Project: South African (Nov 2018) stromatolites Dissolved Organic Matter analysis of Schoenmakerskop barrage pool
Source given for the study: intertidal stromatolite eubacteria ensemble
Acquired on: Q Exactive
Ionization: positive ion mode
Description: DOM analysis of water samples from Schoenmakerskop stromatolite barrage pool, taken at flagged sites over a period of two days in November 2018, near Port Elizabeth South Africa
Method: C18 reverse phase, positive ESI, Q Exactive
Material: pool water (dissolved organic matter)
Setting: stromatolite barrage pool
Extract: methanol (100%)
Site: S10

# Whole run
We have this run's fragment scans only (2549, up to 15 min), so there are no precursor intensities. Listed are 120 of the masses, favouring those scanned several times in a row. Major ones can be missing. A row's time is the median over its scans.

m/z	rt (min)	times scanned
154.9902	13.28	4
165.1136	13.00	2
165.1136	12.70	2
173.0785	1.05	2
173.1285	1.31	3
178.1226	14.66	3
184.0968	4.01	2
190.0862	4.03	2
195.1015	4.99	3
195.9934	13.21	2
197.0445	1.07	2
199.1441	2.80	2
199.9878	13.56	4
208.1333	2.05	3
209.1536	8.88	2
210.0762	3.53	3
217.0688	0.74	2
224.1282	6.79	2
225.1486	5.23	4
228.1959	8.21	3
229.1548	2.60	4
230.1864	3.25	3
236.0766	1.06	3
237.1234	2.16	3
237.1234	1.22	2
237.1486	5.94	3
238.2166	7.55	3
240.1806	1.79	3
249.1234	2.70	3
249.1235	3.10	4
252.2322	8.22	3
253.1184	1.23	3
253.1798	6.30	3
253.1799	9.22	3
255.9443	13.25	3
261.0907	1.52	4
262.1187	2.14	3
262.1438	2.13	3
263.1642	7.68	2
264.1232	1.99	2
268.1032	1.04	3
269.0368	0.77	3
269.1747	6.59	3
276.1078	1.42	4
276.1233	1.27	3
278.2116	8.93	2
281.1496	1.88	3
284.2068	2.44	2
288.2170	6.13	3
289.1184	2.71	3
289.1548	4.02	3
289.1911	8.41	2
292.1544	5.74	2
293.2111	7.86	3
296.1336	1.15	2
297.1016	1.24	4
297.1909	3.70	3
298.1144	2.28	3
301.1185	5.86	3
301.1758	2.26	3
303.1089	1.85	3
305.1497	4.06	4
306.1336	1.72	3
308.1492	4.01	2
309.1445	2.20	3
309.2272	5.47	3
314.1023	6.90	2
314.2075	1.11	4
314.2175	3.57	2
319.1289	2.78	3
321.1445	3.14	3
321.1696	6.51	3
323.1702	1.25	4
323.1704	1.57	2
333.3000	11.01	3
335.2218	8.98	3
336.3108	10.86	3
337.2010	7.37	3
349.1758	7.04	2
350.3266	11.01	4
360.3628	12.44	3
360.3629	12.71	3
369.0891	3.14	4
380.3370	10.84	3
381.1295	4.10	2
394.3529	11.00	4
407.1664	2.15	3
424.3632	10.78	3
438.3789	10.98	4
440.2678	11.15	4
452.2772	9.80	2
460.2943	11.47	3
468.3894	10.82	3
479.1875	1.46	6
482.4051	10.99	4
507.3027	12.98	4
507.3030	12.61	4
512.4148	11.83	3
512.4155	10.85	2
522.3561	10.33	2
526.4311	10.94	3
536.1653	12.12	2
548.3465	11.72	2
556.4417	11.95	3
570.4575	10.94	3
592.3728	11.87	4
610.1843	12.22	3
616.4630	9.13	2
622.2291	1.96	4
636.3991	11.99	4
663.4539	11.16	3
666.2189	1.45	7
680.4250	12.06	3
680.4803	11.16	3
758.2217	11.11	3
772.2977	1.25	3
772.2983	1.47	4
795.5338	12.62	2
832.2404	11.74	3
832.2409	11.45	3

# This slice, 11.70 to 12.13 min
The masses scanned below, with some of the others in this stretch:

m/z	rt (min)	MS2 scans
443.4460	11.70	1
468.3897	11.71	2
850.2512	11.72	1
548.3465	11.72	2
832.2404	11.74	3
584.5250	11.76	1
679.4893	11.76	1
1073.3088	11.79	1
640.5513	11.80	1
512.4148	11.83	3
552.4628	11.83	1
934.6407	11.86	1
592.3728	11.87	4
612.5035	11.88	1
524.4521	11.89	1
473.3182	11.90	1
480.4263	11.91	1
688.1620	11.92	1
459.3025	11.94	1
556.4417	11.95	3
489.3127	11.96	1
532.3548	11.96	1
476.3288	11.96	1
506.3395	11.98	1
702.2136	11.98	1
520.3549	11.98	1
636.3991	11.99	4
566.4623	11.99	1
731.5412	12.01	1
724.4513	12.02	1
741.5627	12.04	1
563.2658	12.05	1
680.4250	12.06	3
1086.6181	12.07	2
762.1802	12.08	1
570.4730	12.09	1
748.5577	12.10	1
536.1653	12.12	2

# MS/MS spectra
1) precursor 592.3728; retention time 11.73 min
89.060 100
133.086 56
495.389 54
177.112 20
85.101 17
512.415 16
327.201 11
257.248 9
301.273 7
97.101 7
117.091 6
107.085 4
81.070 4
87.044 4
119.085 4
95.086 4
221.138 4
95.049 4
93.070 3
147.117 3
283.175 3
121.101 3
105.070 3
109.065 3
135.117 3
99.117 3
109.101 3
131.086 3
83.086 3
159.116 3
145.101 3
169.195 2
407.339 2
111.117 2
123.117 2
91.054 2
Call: [M+NH4]+ of C26H54O11S; a weak lead is CCCCCCCCCCCCOCCOCCOCCOCCOCCOCCOCCOS(=O)(=O)O or something close to it. Class: Organic sulfuric acids and derivatives.
Annotated peaks:
- m/z 495.389 C26H55O8+ (loss of H3NO3S)
- m/z 327.201 C14H31O8+
- m/z 257.248 C16H33O2+
- m/z 177.112 C8H17O4+
- m/z 133.086 C6H13O3+
- m/z 117.091 C6H13O2+
- m/z 107.085 C8H11+
- m/z 97.101 C7H13+
- m/z 89.060 C4H9O2+
- m/z 87.044 C4H7O2+
- m/z 85.101 C6H13+
- m/z 81.070 C6H9+

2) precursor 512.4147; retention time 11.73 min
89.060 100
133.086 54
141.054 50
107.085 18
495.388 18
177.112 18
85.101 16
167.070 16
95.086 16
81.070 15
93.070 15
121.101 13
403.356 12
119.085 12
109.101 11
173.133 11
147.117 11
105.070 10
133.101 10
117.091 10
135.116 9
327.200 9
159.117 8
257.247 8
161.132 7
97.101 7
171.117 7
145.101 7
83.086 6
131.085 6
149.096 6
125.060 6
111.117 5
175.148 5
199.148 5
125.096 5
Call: [M+NH4]+ of C26H54O8; a weak lead is Dodecylheptaglycol, CCCCCCCCCCCCOCCOCCOCCOCCOCCOCCOCCO or something close to it. Class: Organooxygen compounds. A better scan would help confirm this.
Annotated peaks:
- m/z 495.388 C26H55O8+ (loss of NH3)
- m/z 257.247 C16H33O2+
- m/z 199.148 C15H19+
- m/z 177.112 C8H17O4+
- m/z 175.148 C13H19+
- m/z 173.133 C13H17+
- m/z 171.117 C13H15+
- m/z 167.070 C9H11O3+
- m/z 161.132 C12H17+
- m/z 159.117 C12H15+
- m/z 149.096 C10H13O+
- m/z 147.117 C11H15+
- m/z 145.101 C11H13+
- m/z 141.054 C7H9O3+
- m/z 135.116 C10H15+
- m/z 133.101 C10H13+
- m/z 133.086 C6H13O3+
- m/z 131.085 C10H11+
- m/z 125.096 C8H13O+
- m/z 125.060 C7H9O2+
- m/z 119.085 C9H11+
- m/z 117.091 C6H13O2+
- m/z 111.117 C8H15+
- m/z 109.101 C8H13+
- m/z 107.085 C8H11+
- m/z 105.070 C8H9+
- m/z 97.101 C7H13+
- m/z 95.086 C7H11+
- m/z 93.070 C7H9+
- m/z 89.060 C4H9O2+
- m/z 85.101 C6H13+
- m/z 83.086 C6H11+
- m/z 81.070 C6H9+

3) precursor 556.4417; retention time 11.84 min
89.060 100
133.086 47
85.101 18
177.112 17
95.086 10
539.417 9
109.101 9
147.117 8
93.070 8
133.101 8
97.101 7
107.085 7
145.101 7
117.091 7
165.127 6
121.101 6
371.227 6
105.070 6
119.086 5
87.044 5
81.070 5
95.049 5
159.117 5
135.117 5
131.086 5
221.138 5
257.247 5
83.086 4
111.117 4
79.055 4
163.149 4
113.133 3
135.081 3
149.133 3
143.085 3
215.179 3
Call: [M+NH4]+ of C28H58O9; a weak lead is Octaethylene glycol monododecyl ether, CCCCCCCCCCCCOCCOCCOCCOCCOCCOCCOCCOCCO or something close to it. Class: Organooxygen compounds.
Candidates for C28H58O9 [M+NH4]+, with the chance of each:
- 0.33 Octaethylene glycol monododecyl ether, CCCCCCCCCCCCOCCOCCOCCOCCOCCOCCOCCOCCO
- 0.67 other
Annotated peaks:
- m/z 539.417 C28H59O9+ (loss of NH3)
- m/z 371.227 C16H35O9+ (loss of C12H27N)
- m/z 257.247 C16H33O2+
- m/z 221.138 C10H21O5+
- m/z 177.112 C8H17O4+
- m/z 165.127 C11H17O+
- m/z 159.117 C12H15+
- m/z 147.117 C11H15+
- m/z 145.101 C11H13+
- m/z 135.117 C10H15+
- m/z 133.101 C10H13+
- m/z 133.086 C6H13O3+
- m/z 131.086 C10H11+
- m/z 119.086 C9H11+
- m/z 117.091 C6H13O2+
- m/z 109.101 C8H13+
- m/z 107.085 C8H11+
- m/z 105.070 C8H9+
- m/z 97.101 C7H13+
- m/z 95.086 C7H11+
- m/z 95.049 C6H7O+
- m/z 93.070 C7H9+
- m/z 89.060 C4H9O2+
- m/z 87.044 C4H7O2+
- m/z 85.101 C6H13+
- m/z 83.086 C6H11+
- m/z 81.070 C6H9+

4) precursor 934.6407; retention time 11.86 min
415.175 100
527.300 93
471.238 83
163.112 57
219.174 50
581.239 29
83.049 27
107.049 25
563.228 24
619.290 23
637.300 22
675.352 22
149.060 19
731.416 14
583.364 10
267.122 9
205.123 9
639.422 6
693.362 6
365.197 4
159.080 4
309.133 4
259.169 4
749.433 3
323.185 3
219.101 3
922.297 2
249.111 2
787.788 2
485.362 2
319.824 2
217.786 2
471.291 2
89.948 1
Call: [M+NH4]+ of C56H84O10, probably CC(C)(C)c1cc(CCC(=O)OCC(CO)(COC(=O)CCc2cc(C(C)(C)C)c(O)c(C(C)(C)C)c2)COC(=O)CCc2cc(C(C)(C)C)c(O)c(C(C)(C)C)c2)cc(C(C)(C)C)c1O.
Candidates for C56H84O10 [M+NH4]+, with the chance of each:
- 0.75 CC(C)(C)c1cc(CCC(=O)OCC(CO)(COC(=O)CCc2cc(C(C)(C)C)c(O)c(C(C)(C)C)c2)COC(=O)CCc2cc(C(C)(C)C)c(O)c(C(C)(C)C)c2)cc(C(C)(C)C)c1O
- 0.25 other
Annotated peaks:
- m/z 693.362 C40H53O10+
- m/z 637.300 C36H45O10+
- m/z 583.364 C35H51O7+
- m/z 581.239 C32H37O10+
- m/z 527.300 C31H43O7+
- m/z 471.238 C27H35O7+
- m/z 415.175 C23H27O7+
- m/z 365.197 C20H29O6+
- m/z 267.122 C14H19O5+
- m/z 219.174 C15H23O+ from *Cc1cc(C(C)(C)C)c(O)c(C(C)(C)C)c1
- m/z 205.123 C13H17O2+
- m/z 163.112 C11H15O+
- m/z 159.080 C11H11O+
- m/z 149.060 C9H9O2+
- m/z 107.049 C7H7O+ hydroxybenzyl
- m/z 83.049 C5H7O+

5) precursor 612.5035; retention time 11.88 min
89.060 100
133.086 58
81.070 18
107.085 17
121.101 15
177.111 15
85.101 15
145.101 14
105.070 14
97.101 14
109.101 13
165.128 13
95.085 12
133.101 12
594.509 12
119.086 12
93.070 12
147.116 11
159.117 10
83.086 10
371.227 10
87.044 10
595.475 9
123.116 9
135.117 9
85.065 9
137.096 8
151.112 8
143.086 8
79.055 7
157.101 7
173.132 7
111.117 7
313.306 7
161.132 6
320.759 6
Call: C32H70NO9+; most likely C32H66O9 as [M+NH4]+. No structure assigned. Class: Organooxygen compounds. A better scan would help confirm this.
Candidates for C32H66O9 [M+NH4]+, with the chance of each:
- 0.43 CCCCCCCCCCCCCCCCOCCOCCOCCOCCOCCOCCOCCOCCO
- 0.57 other
Annotated peaks:
- m/z 371.227 C16H35O9+
- m/z 173.132 C13H17+
- m/z 165.128 C11H17O+
- m/z 161.132 C12H17+
- m/z 159.117 C12H15+
- m/z 157.101 C12H13+
- m/z 151.112 C10H15O+
- m/z 147.116 C11H15+
- m/z 145.101 C11H13+
- m/z 143.086 C11H11+
- m/z 137.096 C9H13O+
- m/z 135.117 C10H15+
- m/z 133.101 C10H13+
- m/z 123.116 C9H15+
- m/z 119.086 C9H11+
- m/z 111.117 C8H15+
- m/z 109.101 C8H13+
- m/z 107.085 C8H11+
- m/z 105.070 C8H9+
- m/z 97.101 C7H13+
- m/z 95.085 C7H11+
- m/z 93.070 C7H9+
- m/z 87.044 C4H7O2+
- m/z 85.101 C6H13+
- m/z 85.065 C5H9O+
- m/z 83.086 C6H11+
- m/z 81.070 C6H9+
- m/z 79.055 C6H7+

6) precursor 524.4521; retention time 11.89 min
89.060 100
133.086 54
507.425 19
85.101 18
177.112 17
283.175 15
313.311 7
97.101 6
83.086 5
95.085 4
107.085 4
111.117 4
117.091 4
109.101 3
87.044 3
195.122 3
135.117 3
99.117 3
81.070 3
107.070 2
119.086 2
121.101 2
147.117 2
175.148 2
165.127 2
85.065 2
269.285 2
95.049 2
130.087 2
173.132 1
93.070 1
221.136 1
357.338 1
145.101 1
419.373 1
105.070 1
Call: [M+NH4]+ of C28H58O7; a weak lead is CCCCCCCCCCCCCCCCOCCOCCOCCOCCOCCOCCO or something close to it. Class: Organooxygen compounds.
Annotated peaks:
- m/z 507.425 C28H59O7+ (loss of NH3)
- m/z 283.175 C12H27O7+
- m/z 97.101 C7H13+
- m/z 85.101 C6H13+
- m/z 83.086 C6H11+

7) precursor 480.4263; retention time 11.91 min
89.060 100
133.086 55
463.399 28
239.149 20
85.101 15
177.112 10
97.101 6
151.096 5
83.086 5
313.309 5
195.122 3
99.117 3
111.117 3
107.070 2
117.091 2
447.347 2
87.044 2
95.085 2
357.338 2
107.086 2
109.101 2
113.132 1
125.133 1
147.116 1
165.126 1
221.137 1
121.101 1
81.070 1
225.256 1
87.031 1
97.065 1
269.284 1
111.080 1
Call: [M+NH4]+ of C26H54O6; a weak lead is 2-[2-[2-[2-(2-hexadecoxyethoxy)ethoxy]ethoxy]ethoxy]ethanol, CCCCCCCCCCCCCCCCOCCOCCOCCOCCOCCO or something close to it.
Annotated peaks:
- m/z 463.399 C26H55O6+ (loss of NH3)
- m/z 239.149 C10H23O6+
- m/z 151.096 C6H15O4+
- m/z 97.101 C7H13+
- m/z 85.101 C6H13+
- m/z 83.086 C6H11+

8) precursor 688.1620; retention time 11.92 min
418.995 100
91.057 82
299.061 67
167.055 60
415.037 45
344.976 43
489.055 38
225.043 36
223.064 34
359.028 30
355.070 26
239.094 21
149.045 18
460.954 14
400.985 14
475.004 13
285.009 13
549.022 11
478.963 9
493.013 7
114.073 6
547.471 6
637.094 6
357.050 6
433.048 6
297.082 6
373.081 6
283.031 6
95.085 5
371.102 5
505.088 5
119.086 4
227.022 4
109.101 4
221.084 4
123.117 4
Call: Likely siloxane background ion.

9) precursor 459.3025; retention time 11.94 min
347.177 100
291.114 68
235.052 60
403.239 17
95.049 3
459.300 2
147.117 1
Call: C28H44O3P+; most likely C28H43O3P as [M+H]+. No structure assigned. Class: Benzene and substituted derivatives.
Candidates for C28H43O3P [M+H]+, with the chance of each:
- 0.49 bis(2,4-ditert-butylphenyl) hydrogen phosphite, CC(C)(C)c1ccc(OP(O)Oc2ccc(C(C)(C)C)cc2C(C)(C)C)c(C(C)(C)C)c1
- 0.03 bis(3,5-ditert-butylphenyl) hydrogen phosphite, CC(C)(C)c1cc(OP(O)Oc2cc(C(C)(C)C)cc(C(C)(C)C)c2)cc(C(C)(C)C)c1
- 0.03 bis(3,4-ditert-butylphenyl) hydrogen phosphite, CC(C)(C)c1ccc(OP(O)Oc2ccc(C(C)(C)C)c(C(C)(C)C)c2)cc1C(C)(C)C
- 0.45 other
Annotated peaks:
- m/z 459.300 precursor
- m/z 403.239 C24H36O3P+ (loss of C4H8)
- m/z 347.177 C20H28O3P+ (loss of C8H16)
- m/z 291.114 C16H20O3P+ (loss of C12H24)
- m/z 235.052 C12H12O3P+

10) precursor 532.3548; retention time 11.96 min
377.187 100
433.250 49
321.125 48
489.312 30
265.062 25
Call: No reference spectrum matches. Tentative formulas, best first: C31H51NO4P+ 0.41.

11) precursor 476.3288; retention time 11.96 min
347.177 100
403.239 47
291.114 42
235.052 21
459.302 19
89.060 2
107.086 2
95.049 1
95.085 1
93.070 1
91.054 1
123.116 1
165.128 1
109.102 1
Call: Comes out with scan 9, and together they fit one molecule, C28H43O3P, as [M+H]+ there and [M+NH4]+ here. Tentatively bis(2,4-ditert-butylphenyl) hydrogen phosphite, CC(C)(C)c1ccc(OP(O)Oc2ccc(C(C)(C)C)cc2C(C)(C)C)c(C(C)(C)C)c1 (C28H43O3P, [M+NH4]+). Class: Benzene and substituted derivatives.
Candidates for C28H43O3P [M+NH4]+, with the chance of each:
- 0.56 bis(2,4-ditert-butylphenyl) hydrogen phosphite, CC(C)(C)c1ccc(OP(O)Oc2ccc(C(C)(C)C)cc2C(C)(C)C)c(C(C)(C)C)c1
- 0.44 other
Annotated peaks:
- m/z 459.302 C28H44O3P+ (loss of NH3)
- m/z 403.239 C24H36O3P+ (loss of C4H11N)
- m/z 347.177 C20H28O3P+ (loss of C8H19N)
- m/z 291.114 C16H20O3P+ (loss of C12H27N)
- m/z 235.052 C12H12O3P+

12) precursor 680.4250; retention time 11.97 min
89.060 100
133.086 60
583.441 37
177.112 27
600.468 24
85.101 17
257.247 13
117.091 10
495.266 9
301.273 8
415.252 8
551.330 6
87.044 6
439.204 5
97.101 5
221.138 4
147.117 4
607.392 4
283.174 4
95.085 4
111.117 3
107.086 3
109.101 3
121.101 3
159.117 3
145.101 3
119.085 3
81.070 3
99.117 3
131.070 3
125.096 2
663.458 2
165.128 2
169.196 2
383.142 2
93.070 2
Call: [M+NH4]+ of C30H62O13S; a weak lead is CCCCCCCCCCCCOCCOCCOCCOCCOCCOCCOCCOCCOCCOS(=O)(=O)O or something close to it. Class: Organic sulfuric acids and derivatives.
Annotated peaks:
- m/z 583.441 C30H63O10+ (loss of H3NO3S)
- m/z 415.252 C18H39O10+
- m/z 301.273 C18H37O3+
- m/z 283.174 C12H27O7+
- m/z 257.247 C16H33O2+
- m/z 221.138 C10H21O5+
- m/z 177.112 C8H17O4+
- m/z 147.117 C11H15+
- m/z 133.086 C6H13O3+
- m/z 117.091 C6H13O2+
- m/z 97.101 C7H13+
- m/z 89.060 C4H9O2+
- m/z 87.044 C4H7O2+
- m/z 85.101 C6H13+

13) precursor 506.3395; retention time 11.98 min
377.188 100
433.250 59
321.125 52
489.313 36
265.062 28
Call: Tentatively bis(2,4-ditert-butylphenyl) methyl phosphate, COP(=O)(Oc1ccc(C(C)(C)C)cc1C(C)(C)C)Oc1ccc(C(C)(C)C)cc1C(C)(C)C (C29H45O4P, [M+NH4]+).
Candidates for C29H45O4P [M+NH4]+, with the chance of each:
- 0.64 bis(2,4-ditert-butylphenyl) methyl phosphate, COP(=O)(Oc1ccc(C(C)(C)C)cc1C(C)(C)C)Oc1ccc(C(C)(C)C)cc1C(C)(C)C
- 0.36 other
Annotated peaks:
- m/z 489.313 C29H46O4P+ (loss of NH3)
- m/z 433.250 C25H38O4P+ (loss of C4H11N)
- m/z 377.188 C21H30O4P+ (loss of C8H19N)
- m/z 321.125 C17H22O4P+ (loss of C12H27N)
- m/z 265.062 C13H14O4P+

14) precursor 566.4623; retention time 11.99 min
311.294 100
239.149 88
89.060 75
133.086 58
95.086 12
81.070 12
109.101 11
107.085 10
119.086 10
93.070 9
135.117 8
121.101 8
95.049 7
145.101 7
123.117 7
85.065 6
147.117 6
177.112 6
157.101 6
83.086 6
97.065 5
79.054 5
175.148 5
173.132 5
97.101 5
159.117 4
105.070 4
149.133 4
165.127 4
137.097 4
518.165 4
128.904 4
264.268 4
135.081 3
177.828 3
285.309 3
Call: C30H64NO8+; most likely C30H60O8 as [M+NH4]+. No structure assigned. Class: Fatty Acyls.
Candidates for C30H60O8 [M+NH4]+, with the chance of each:
- 0.26 CCCCCCCCCCCCCCCCCC(=O)OCCOCCOCCOCCOCCOCCO
- 0.05 CCCCCCCCCCCCCCCCC(CCOCCOCCOCCOCCOCCO)C(=O)O
- 0.69 other
Annotated peaks:
- m/z 311.294 C20H39O2+
- m/z 239.149 C10H23O6+
- m/z 175.148 C13H19+
- m/z 173.132 C13H17+
- m/z 159.117 C12H15+
- m/z 157.101 C12H13+
- m/z 149.133 C11H17+
- m/z 147.117 C11H15+
- m/z 145.101 C11H13+
- m/z 135.117 C10H15+
- m/z 123.117 C9H15+
- m/z 119.086 C9H11+
- m/z 109.101 C8H13+
- m/z 107.085 C8H11+
- m/z 105.070 C8H9+
- m/z 97.101 C7H13+
- m/z 97.065 C6H9O+
- m/z 95.086 C7H11+
- m/z 95.049 C6H7O+
- m/z 93.070 C7H9+
- m/z 85.065 C5H9O+
- m/z 83.086 C6H11+
- m/z 81.070 C6H9+
- m/z 79.054 C6H7+

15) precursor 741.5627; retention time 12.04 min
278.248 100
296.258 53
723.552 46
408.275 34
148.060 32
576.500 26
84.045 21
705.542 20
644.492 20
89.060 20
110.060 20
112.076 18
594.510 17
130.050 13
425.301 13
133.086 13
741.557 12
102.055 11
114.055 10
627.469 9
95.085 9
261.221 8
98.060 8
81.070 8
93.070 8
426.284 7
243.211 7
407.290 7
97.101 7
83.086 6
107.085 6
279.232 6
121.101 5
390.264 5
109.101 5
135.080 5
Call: Tentative composition C41H77N2O9+.
Annotated peaks:
- m/z 741.557 precursor
- m/z 723.552 C41H75N2O8+ (loss of H2O)
- m/z 705.542 C41H73N2O7+ (loss of 2 H2O)
- m/z 594.510 C36H68NO5+ (loss of C5H9NO4)
- m/z 576.500 C36H66NO4+ (loss of C5H11NO5)
- m/z 426.284 C23H40NO6+
- m/z 425.301 C23H41N2O5+
- m/z 408.275 C23H38NO5+
- m/z 407.290 C23H39N2O4+
- m/z 390.264 C23H36NO4+
- m/z 296.258 C18H34NO2+
- m/z 279.232 C18H31O2+
- m/z 278.248 C18H32NO+
- m/z 261.221 C18H29O+
- m/z 243.211 C18H27+
- m/z 148.060 C5H10NO4+
- m/z 135.080 C9H11O+
- m/z 130.050 C5H8NO3+
- m/z 114.055 C5H8NO2+
- m/z 112.076 C6H10NO+
- m/z 110.060 C6H8NO+
- m/z 109.101 C8H13+
- m/z 107.085 C8H11+
- m/z 102.055 C4H8NO2+
- m/z 98.060 C5H8NO+
- m/z 97.101 C7H13+
- m/z 95.085 C7H11+
- m/z 93.070 C7H9+
- m/z 84.045 C4H6NO+
- m/z 83.086 C6H11+
- m/z 81.070 C6H9+

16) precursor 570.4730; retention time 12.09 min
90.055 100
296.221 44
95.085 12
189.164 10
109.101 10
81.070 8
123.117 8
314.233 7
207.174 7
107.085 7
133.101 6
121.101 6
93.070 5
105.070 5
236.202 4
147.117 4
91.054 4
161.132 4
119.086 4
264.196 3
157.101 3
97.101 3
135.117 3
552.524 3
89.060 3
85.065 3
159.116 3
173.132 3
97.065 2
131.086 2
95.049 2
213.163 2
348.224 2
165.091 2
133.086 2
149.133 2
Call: The ion is C33H64NO6+.
Annotated peaks:
- m/z 314.233 C17H32NO4+
- m/z 296.221 C17H30NO3+
- m/z 236.202 C15H26NO+
- m/z 207.174 C14H23O+
- m/z 189.164 C14H21+
- m/z 147.117 C11H15+
- m/z 133.101 C10H13+
- m/z 123.117 C9H15+
- m/z 109.101 C8H13+
- m/z 107.085 C8H11+
- m/z 105.070 C8H9+
- m/z 95.085 C7H11+
- m/z 93.070 C7H9+
- m/z 91.054 C7H7+
- m/z 90.055 C3H8NO2+
- m/z 81.070 C6H9+

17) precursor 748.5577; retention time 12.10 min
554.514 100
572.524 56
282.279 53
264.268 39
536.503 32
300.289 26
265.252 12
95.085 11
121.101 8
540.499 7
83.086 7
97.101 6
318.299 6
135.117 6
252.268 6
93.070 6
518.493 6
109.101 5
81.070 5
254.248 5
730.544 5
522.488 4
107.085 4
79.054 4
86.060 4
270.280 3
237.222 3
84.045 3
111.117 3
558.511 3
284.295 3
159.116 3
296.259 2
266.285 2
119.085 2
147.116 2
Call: C40H78NO11+; most likely C40H77NO11 as [M+H]+. No structure assigned.
Candidates for C40H77NO11 [M+H]+, with the chance of each:
- 0.15 CCCCCCCCCCCCCCC(O)C(=O)NC(COC1OC(C(=O)O)C(O)C(O)C1O)C(O)C(O)CCCCCCCCCCCCCC (in silico)
- 0.04 CCCCCCCCCCCCCCC(O)C(=O)NC(COC1OC(C(=O)O)C(O)C(O)C1O)C(O)C(O)CCCCCCCCCCCC(C)C (in silico)
- 0.81 other
Annotated peaks:
- m/z 572.524 C34H70NO5+ (loss of C6H8O6)
- m/z 554.514 C34H68NO4+ (loss of C6H10O7)
- m/z 540.499 C33H66NO4+
- m/z 536.503 C34H66NO3+
- m/z 522.488 C33H64NO3+
- m/z 518.493 C34H64NO2+
- m/z 318.299 C18H40NO3+
- m/z 300.289 C18H38NO2+
- m/z 282.279 C18H36NO+
- m/z 265.252 C18H33O+
- m/z 264.268 C18H34N+
- m/z 254.248 C16H32NO+
- m/z 252.268 C17H34N+
- m/z 135.117 C10H15+
- m/z 109.101 C8H13+
- m/z 107.085 C8H11+
- m/z 97.101 C7H13+
- m/z 95.085 C7H11+
- m/z 93.070 C7H9+
- m/z 83.086 C6H11+
- m/z 81.070 C6H9+

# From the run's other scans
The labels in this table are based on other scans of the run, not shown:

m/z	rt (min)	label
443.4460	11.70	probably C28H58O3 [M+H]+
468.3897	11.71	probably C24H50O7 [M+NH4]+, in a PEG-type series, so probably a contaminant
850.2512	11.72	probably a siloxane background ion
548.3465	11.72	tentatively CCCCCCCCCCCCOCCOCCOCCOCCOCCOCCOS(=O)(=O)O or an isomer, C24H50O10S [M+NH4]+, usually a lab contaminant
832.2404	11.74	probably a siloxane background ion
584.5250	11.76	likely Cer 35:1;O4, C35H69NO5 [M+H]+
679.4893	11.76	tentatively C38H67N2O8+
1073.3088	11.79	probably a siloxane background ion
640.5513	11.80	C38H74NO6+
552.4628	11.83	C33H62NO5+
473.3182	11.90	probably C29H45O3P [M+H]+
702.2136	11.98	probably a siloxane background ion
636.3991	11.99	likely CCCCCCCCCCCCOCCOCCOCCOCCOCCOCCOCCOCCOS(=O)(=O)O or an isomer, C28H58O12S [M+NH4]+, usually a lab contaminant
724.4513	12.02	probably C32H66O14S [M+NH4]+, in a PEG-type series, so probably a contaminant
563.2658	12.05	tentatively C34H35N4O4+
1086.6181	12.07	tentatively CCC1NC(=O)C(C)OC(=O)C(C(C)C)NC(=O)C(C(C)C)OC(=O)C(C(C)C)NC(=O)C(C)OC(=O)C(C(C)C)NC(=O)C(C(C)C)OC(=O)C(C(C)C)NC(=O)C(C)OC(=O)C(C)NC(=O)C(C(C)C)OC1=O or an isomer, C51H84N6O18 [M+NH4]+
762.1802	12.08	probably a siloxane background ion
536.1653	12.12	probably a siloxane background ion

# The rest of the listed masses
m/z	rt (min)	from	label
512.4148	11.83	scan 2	tentatively Dodecylheptaglycol or an isomer, C26H54O8 [M+NH4]+, usually a lab contaminant
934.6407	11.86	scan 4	likely CC(C)(C)c1cc(CCC(=O)OCC(CO)(COC(=O)CCc2cc(C(C)(C)C)c(O)c(C(C)(C)C)c2)COC(=O)CCc2cc(C(C)(C)C)c(O)c(C(C)(C)C)c2)cc(C(C)(C)C)c1O, C56H84O10 [M+NH4]+, usually a lab contaminant
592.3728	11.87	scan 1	tentatively CCCCCCCCCCCCOCCOCCOCCOCCOCCOCCOCCOS(=O)(=O)O or an isomer, C26H54O11S [M+NH4]+, usually a lab contaminant
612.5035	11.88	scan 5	probably C32H66O9 [M+NH4]+
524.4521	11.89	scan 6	tentatively CCCCCCCCCCCCCCCCOCCOCCOCCOCCOCCOCCO or an isomer, C28H58O7 [M+NH4]+, usually a lab contaminant
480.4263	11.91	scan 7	tentatively 2-[2-[2-[2-(2-hexadecoxyethoxy)ethoxy]ethoxy]ethoxy]ethanol or an isomer, C26H54O6 [M+NH4]+, usually a lab contaminant
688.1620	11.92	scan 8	probably a siloxane background ion
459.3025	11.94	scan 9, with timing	probably [M+H]+ of the molecule that gives 476.3288 (C28H43O3P), usually a lab contaminant
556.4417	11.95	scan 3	tentatively Octaethylene glycol monododecyl ether or an isomer, C28H58O9 [M+NH4]+, usually a lab contaminant
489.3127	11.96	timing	probably [M+H]+ of the molecule that gives 506.3395 (tentatively bis(2,4-ditert-butylphenyl) methyl phosphate), usually a lab contaminant
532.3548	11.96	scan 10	unlabelled
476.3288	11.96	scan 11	tentatively bis(2,4-ditert-butylphenyl) hydrogen phosphite, C28H43O3P [M+NH4]+, usually a lab contaminant
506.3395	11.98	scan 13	tentatively bis(2,4-ditert-butylphenyl) methyl phosphate, C29H45O4P [M+NH4]+, usually a lab contaminant
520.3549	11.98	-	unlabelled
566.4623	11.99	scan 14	probably C30H60O8 [M+NH4]+
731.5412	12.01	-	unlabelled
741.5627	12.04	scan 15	tentatively C41H77N2O9+
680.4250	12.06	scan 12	tentatively CCCCCCCCCCCCOCCOCCOCCOCCOCCOCCOCCOCCOCCOS(=O)(=O)O or an isomer, C30H62O13S [M+NH4]+, usually a lab contaminant
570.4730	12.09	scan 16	C33H64NO6+
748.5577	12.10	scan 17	probably C40H77NO11 [M+H]+

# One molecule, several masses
- At 11.96 min, 2 masses probably come from one molecule, tentatively bis(2,4-ditert-butylphenyl) hydrogen phosphite (C28H43O3P), usually a lab contaminant: 476.3288 [M+NH4]+ and 459.3025 [M+H]+.
- At 11.98 min, 2 masses probably come from one molecule, tentatively bis(2,4-ditert-butylphenyl) methyl phosphate (C29H45O4P), usually a lab contaminant: 506.3395 [M+NH4]+ and 489.3127 [M+H]+.